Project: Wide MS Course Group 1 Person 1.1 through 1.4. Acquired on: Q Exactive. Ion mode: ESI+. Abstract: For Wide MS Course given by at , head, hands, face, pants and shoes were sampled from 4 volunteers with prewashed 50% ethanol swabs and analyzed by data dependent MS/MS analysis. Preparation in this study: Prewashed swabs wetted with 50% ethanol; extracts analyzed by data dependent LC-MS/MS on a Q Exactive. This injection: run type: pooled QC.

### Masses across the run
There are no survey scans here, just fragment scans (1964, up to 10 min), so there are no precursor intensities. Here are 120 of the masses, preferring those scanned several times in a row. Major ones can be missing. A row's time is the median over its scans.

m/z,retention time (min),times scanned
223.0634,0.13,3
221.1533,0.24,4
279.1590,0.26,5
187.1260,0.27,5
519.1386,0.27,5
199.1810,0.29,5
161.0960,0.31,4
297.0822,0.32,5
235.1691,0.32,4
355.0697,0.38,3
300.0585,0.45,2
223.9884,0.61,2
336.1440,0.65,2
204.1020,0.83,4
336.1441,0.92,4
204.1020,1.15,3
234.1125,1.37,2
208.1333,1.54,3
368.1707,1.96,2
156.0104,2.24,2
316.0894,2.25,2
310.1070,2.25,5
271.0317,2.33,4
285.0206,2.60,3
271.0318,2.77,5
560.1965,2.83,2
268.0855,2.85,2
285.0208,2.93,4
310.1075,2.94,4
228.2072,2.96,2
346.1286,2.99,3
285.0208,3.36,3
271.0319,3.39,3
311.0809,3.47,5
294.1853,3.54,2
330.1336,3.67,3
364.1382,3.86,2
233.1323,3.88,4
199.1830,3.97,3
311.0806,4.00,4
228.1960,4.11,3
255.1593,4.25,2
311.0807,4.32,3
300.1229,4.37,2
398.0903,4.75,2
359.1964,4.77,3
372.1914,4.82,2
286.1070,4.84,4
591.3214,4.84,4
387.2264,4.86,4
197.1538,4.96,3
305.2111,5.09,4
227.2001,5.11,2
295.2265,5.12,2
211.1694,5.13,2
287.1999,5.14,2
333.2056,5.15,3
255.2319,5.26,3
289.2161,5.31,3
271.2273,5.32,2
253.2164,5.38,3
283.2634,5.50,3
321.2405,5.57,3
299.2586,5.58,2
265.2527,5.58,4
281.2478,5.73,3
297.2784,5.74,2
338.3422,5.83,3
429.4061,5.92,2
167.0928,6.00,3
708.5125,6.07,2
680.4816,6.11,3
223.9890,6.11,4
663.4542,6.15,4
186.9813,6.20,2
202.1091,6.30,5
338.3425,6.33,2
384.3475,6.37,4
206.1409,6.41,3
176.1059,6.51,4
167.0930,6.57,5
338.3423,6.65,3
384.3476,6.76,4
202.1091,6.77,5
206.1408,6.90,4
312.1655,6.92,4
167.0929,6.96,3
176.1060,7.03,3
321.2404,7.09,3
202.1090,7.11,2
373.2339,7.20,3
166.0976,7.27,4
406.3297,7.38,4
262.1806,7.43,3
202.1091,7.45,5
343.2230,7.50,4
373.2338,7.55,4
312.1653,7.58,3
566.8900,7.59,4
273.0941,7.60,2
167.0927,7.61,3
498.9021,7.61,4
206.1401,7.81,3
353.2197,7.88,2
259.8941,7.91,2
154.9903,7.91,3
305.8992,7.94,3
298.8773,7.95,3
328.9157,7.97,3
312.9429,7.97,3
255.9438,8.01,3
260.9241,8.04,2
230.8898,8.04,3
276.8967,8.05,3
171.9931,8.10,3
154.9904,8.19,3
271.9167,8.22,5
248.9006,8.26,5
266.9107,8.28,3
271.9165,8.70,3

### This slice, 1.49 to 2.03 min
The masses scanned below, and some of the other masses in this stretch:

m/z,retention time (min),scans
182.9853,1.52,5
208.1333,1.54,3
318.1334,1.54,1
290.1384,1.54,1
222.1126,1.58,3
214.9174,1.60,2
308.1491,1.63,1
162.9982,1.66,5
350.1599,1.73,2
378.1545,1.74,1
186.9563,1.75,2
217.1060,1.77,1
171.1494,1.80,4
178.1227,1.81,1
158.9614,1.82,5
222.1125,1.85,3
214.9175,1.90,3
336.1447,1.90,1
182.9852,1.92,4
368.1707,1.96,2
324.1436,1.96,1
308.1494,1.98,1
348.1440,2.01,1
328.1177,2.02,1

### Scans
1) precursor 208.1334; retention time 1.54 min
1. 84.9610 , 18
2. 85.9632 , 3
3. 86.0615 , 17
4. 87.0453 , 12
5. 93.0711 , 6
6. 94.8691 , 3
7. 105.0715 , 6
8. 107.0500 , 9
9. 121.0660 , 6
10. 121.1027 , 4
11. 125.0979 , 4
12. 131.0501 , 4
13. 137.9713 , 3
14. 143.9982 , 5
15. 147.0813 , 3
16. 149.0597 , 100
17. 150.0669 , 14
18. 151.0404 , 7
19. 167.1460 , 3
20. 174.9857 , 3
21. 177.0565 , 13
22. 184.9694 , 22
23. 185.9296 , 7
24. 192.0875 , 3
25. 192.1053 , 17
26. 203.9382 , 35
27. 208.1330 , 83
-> Best ion formula, uncertain: C12H18NO2+.

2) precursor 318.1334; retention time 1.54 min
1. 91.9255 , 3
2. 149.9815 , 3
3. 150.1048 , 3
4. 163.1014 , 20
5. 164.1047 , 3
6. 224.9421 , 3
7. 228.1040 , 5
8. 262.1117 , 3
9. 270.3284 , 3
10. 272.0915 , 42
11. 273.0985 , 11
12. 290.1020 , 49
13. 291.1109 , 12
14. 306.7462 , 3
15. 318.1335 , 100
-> Ion C17H20NO5+, likely [M+H]+ of C17H19NO5; structure open. Estimated probability 0.86.
Peaks:
272.0915 C15H14NO4+ loss of C2H6O
290.1020 C15H16NO5+ loss of C2H4
291.1109 C15H17NO5+•
318.1335 C17H20NO5+ (precursor)

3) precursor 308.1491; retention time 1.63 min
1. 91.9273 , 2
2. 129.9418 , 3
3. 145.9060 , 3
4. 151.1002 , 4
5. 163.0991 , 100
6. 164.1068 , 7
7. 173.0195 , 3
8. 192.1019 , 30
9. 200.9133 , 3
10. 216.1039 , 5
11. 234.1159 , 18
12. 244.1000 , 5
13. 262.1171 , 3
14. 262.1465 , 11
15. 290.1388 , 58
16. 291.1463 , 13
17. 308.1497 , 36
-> Ion formula C16H22NO5+; adduct and structure open. Estimated probability 0.99.
Peaks:
163.0991 C10H13NO+•
164.1068 C10H14NO+
192.1019 C11H14NO2+
290.1388 C16H20NO4+ loss of H2O
291.1463 C16H21NO4+•
308.1497 C16H22NO5+ (precursor)

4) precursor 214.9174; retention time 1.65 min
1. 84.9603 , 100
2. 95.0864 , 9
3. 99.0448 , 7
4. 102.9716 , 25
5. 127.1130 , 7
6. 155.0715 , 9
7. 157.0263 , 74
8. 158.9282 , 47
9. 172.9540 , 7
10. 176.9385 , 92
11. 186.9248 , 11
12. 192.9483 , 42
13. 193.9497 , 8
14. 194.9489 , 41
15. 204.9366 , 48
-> Likely inorganic or metal-containing ion. Estimated probability 0.80.

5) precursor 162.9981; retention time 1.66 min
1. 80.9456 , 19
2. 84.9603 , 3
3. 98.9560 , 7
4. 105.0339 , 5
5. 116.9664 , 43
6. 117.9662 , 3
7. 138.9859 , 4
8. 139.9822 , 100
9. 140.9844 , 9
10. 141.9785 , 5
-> Likely inorganic or metal-containing ion. Estimated probability 0.80.

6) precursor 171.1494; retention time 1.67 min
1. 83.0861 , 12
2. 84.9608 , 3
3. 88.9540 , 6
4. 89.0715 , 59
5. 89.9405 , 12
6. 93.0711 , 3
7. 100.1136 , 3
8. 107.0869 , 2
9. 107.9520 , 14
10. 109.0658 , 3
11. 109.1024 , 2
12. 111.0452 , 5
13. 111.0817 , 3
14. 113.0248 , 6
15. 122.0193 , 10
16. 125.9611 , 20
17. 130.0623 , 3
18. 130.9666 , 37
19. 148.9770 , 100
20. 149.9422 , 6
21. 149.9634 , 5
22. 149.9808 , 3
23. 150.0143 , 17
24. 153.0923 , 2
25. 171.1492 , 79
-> Best ion formula, uncertain: C9H19N2O+. Some main peaks are unassigned, so the spectrum may be mixed.

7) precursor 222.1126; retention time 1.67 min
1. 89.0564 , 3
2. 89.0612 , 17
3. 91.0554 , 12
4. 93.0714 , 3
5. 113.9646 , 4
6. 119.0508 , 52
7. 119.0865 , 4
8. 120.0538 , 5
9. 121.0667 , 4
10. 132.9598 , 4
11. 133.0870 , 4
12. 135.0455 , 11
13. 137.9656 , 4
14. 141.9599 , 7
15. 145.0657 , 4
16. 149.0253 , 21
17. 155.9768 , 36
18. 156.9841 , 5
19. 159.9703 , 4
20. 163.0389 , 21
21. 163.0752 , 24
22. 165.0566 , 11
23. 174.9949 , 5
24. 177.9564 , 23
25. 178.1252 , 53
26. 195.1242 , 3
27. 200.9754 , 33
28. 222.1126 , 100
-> Ion formula C12H16NO3+; adduct and structure open.

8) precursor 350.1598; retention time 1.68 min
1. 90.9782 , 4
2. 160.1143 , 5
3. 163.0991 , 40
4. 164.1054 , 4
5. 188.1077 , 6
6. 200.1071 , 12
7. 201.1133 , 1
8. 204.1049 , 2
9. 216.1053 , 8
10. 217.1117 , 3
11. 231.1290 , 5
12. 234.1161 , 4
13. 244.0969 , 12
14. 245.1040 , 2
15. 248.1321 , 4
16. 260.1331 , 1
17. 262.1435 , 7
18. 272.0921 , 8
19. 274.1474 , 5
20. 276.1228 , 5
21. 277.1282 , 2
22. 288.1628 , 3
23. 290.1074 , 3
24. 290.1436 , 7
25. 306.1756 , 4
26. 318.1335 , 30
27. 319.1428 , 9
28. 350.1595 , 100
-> Ion C18H24NO6+, likely [M+H]+ of C18H23NO6; structure open. Estimated probability 0.74.
Peaks:
163.0991 C10H13NO+•
188.1077 C12H14NO+
200.1071 C13H14NO+
244.0969 C14H14NO3+
262.1435 C15H20NO3+ loss of C3H4O3
272.0921 C15H14NO4+
276.1228 C15H18NO4+ loss of C3H6O2
318.1335 C17H20NO5+ loss of CH4O
319.1428 C17H21NO5+•
350.1595 C18H24NO6+ (precursor)

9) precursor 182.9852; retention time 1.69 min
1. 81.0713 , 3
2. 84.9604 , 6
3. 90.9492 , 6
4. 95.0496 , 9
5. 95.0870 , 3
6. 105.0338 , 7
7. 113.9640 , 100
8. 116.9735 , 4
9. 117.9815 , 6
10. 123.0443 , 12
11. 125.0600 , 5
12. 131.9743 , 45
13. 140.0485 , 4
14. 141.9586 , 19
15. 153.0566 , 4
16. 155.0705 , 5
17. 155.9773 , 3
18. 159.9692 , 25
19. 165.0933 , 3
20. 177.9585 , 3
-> Likely inorganic or metal-containing ion. Estimated probability 0.80.

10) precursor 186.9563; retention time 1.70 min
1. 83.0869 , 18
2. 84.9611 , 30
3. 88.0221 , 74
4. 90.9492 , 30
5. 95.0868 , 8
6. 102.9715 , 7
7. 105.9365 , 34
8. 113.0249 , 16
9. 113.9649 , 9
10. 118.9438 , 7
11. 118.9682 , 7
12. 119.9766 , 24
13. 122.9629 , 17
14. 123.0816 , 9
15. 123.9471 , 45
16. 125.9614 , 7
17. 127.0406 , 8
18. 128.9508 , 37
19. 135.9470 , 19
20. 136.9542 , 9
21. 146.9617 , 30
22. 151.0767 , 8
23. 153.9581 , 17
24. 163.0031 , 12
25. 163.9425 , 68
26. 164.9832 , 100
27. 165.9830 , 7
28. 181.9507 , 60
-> Likely inorganic or metal-containing ion. Estimated probability 0.80.

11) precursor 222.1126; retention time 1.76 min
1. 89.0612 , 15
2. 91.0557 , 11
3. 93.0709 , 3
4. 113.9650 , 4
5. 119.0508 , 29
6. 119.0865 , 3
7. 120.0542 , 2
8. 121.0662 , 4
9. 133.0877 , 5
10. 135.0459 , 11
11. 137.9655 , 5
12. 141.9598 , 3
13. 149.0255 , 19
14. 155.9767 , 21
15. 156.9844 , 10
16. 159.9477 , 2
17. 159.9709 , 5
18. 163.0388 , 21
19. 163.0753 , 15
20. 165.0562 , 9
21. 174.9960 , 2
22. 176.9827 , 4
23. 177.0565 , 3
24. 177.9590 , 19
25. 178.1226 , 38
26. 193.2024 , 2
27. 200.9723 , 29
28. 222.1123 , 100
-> Ion formula C12H16NO3+; adduct and structure open.

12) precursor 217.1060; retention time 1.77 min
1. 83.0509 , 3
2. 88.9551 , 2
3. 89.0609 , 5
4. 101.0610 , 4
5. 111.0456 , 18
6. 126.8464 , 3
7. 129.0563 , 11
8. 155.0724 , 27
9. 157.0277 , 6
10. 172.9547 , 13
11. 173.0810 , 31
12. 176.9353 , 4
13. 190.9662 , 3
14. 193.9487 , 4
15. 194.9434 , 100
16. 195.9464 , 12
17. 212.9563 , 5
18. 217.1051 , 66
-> Likely inorganic or metal-containing ion. This scan alone may not settle the call. Estimated probability 0.65.

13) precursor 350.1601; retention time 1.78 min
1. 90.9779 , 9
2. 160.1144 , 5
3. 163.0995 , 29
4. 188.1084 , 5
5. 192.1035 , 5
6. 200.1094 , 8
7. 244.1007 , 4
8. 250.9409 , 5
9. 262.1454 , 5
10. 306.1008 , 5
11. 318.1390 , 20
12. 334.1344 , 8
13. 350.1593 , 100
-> Ion formula C18H24NO6+; adduct and structure open. This scan alone may not settle the call.

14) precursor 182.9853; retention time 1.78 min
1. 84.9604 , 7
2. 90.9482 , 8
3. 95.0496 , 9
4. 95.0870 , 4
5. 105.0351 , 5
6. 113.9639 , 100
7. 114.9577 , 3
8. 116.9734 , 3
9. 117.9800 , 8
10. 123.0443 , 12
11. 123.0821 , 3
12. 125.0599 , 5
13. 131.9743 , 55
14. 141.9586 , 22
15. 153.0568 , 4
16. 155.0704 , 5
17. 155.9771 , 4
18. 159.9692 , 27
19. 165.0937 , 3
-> Likely inorganic or metal-containing ion. Estimated probability 0.80.

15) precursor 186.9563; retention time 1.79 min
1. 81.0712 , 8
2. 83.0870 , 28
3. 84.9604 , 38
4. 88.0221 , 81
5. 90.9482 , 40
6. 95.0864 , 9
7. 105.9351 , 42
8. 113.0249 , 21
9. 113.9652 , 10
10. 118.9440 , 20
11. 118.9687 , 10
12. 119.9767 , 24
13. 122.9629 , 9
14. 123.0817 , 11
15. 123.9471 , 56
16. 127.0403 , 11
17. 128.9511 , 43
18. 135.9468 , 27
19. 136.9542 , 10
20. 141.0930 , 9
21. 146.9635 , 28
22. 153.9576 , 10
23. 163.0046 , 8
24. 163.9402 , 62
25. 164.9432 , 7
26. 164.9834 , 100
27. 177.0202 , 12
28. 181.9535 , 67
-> Likely inorganic or metal-containing ion. Estimated probability 0.80.

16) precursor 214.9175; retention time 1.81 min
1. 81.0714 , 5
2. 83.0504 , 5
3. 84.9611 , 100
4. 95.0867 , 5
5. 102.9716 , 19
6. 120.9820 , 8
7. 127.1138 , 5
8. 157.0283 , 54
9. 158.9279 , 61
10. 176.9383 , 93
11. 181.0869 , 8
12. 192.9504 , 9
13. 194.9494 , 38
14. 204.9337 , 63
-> Likely inorganic or metal-containing ion. Estimated probability 0.80.

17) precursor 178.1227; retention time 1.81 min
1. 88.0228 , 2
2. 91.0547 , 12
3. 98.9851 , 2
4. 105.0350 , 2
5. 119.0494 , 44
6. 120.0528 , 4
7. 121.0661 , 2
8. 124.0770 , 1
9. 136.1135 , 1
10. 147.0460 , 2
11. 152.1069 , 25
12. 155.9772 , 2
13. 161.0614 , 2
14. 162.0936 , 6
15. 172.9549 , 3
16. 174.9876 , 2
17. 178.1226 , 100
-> Ion formula C11H16NO+; adduct and structure open. Estimated probability 1.00.
Peaks:
91.0547 C7H7+ loss of C4H9NO
119.0494 C8H7O+ loss of C3H9N
152.1069 C9H14NO+ loss of C2H2
178.1226 C11H16NO+ (precursor)
Candidates for C11H16NO [M]+, with the chance of each:
trimethyl(phenacyl)azanium, C[N+](C)(C)CC(=O)c1ccccc1: 0.15
[(E)-2-(4-hydroxyphenyl)ethenyl]-trimethylazanium, C[N+](C)(C)C=Cc1ccc(O)cc1: 0.05
trimethyl-(4-methylbenzoyl)azanium, Cc1ccc(C(=O)[N+](C)(C)C)cc1: 0.03
something else: 0.77

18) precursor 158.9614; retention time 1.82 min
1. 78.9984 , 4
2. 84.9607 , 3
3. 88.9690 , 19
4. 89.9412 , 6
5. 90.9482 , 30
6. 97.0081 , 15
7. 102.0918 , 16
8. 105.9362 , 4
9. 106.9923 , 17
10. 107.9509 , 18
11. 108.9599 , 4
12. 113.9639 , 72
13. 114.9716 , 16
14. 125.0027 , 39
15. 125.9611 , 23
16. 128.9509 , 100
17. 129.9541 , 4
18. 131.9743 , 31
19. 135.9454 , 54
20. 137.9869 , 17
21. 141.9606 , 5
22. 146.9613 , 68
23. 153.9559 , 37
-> Likely salt cluster ion. Estimated probability 0.80.

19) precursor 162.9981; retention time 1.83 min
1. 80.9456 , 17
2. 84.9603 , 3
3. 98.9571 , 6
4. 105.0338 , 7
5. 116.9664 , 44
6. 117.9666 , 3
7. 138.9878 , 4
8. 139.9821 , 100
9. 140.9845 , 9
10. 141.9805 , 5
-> Likely inorganic or metal-containing ion. Estimated probability 0.80.

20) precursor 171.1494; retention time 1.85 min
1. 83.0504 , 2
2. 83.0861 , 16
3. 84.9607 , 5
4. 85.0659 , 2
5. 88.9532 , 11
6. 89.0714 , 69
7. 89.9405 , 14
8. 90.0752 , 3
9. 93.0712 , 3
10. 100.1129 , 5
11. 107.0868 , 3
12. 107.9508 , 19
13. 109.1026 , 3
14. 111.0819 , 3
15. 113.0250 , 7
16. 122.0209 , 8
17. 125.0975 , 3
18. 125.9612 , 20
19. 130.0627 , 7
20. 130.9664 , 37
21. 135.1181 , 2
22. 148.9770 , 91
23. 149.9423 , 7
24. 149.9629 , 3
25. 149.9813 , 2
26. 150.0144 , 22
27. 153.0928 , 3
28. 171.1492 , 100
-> Best ion formula, uncertain: C9H19N2O+. Some main peaks are unassigned, so the spectrum may be mixed.

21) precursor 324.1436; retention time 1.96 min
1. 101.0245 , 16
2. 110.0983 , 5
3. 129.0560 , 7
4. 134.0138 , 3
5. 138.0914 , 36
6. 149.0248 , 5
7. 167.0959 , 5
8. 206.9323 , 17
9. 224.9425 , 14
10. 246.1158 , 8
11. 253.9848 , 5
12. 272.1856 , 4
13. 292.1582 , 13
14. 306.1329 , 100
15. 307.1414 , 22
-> Mass differences fit H2O to 306.1329. Small ions: 138.0914 C8H12NO+.

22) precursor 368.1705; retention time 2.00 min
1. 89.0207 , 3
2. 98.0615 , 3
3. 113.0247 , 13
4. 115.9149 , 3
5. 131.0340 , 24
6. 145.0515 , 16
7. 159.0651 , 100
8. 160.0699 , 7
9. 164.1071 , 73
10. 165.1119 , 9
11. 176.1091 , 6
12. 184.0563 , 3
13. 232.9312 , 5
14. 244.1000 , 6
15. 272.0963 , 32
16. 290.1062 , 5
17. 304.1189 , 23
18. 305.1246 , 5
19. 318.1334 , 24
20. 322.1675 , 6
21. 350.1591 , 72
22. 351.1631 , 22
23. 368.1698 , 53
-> Ion C18H26NO7+, likely [M+H]+ of C18H25NO7; structure open. Estimated probability 0.85.
Peaks:
131.0340 C5H7O4+
159.0651 C7H11O4+
164.1071 C10H14NO+
304.1189 C16H18NO5+
318.1334 C17H20NO5+
368.1698 C18H26NO7+ (precursor)

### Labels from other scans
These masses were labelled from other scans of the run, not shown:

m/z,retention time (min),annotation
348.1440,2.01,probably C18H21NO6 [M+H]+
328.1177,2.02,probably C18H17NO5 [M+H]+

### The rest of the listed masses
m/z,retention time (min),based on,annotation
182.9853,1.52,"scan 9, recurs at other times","probably an inorganic or metal-containing ion (perhaps background, or a peak's tail)"
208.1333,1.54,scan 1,tentatively C12H18NO2+
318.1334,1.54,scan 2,probably C17H19NO5 [M+H]+
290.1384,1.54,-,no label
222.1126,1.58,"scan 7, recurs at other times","probably C12H16NO3+ (perhaps background, or a peak's tail)"
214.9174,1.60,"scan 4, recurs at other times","probably an inorganic or metal-containing ion (perhaps background, or a peak's tail)"
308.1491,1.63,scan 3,C16H22NO5+
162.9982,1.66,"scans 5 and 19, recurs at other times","probably an inorganic or metal-containing ion (perhaps background, or a peak's tail)"
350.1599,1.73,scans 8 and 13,probably C18H23NO6 [M+H]+
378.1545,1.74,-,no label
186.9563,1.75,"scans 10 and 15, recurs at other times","probably an inorganic or metal-containing ion (perhaps background, or a peak's tail)"
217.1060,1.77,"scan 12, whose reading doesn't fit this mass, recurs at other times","no label (perhaps background, or a peak's tail)"
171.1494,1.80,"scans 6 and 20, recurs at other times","tentatively C9H19N2O+ (the spectrum may be mixed) (perhaps background, or a peak's tail)"
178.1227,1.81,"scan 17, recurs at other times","C11H16NO+ (perhaps background, or a peak's tail)"
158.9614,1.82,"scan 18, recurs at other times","probably a salt cluster ion (perhaps background, or a peak's tail)"
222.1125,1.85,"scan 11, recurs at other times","probably C12H16NO3+ (perhaps background, or a peak's tail)"
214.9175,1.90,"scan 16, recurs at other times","probably an inorganic or metal-containing ion (perhaps background, or a peak's tail)"
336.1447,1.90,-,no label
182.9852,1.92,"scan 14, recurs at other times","probably an inorganic or metal-containing ion (perhaps background, or a peak's tail)"
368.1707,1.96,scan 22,probably C18H25NO7 [M+H]+
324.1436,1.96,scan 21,no label
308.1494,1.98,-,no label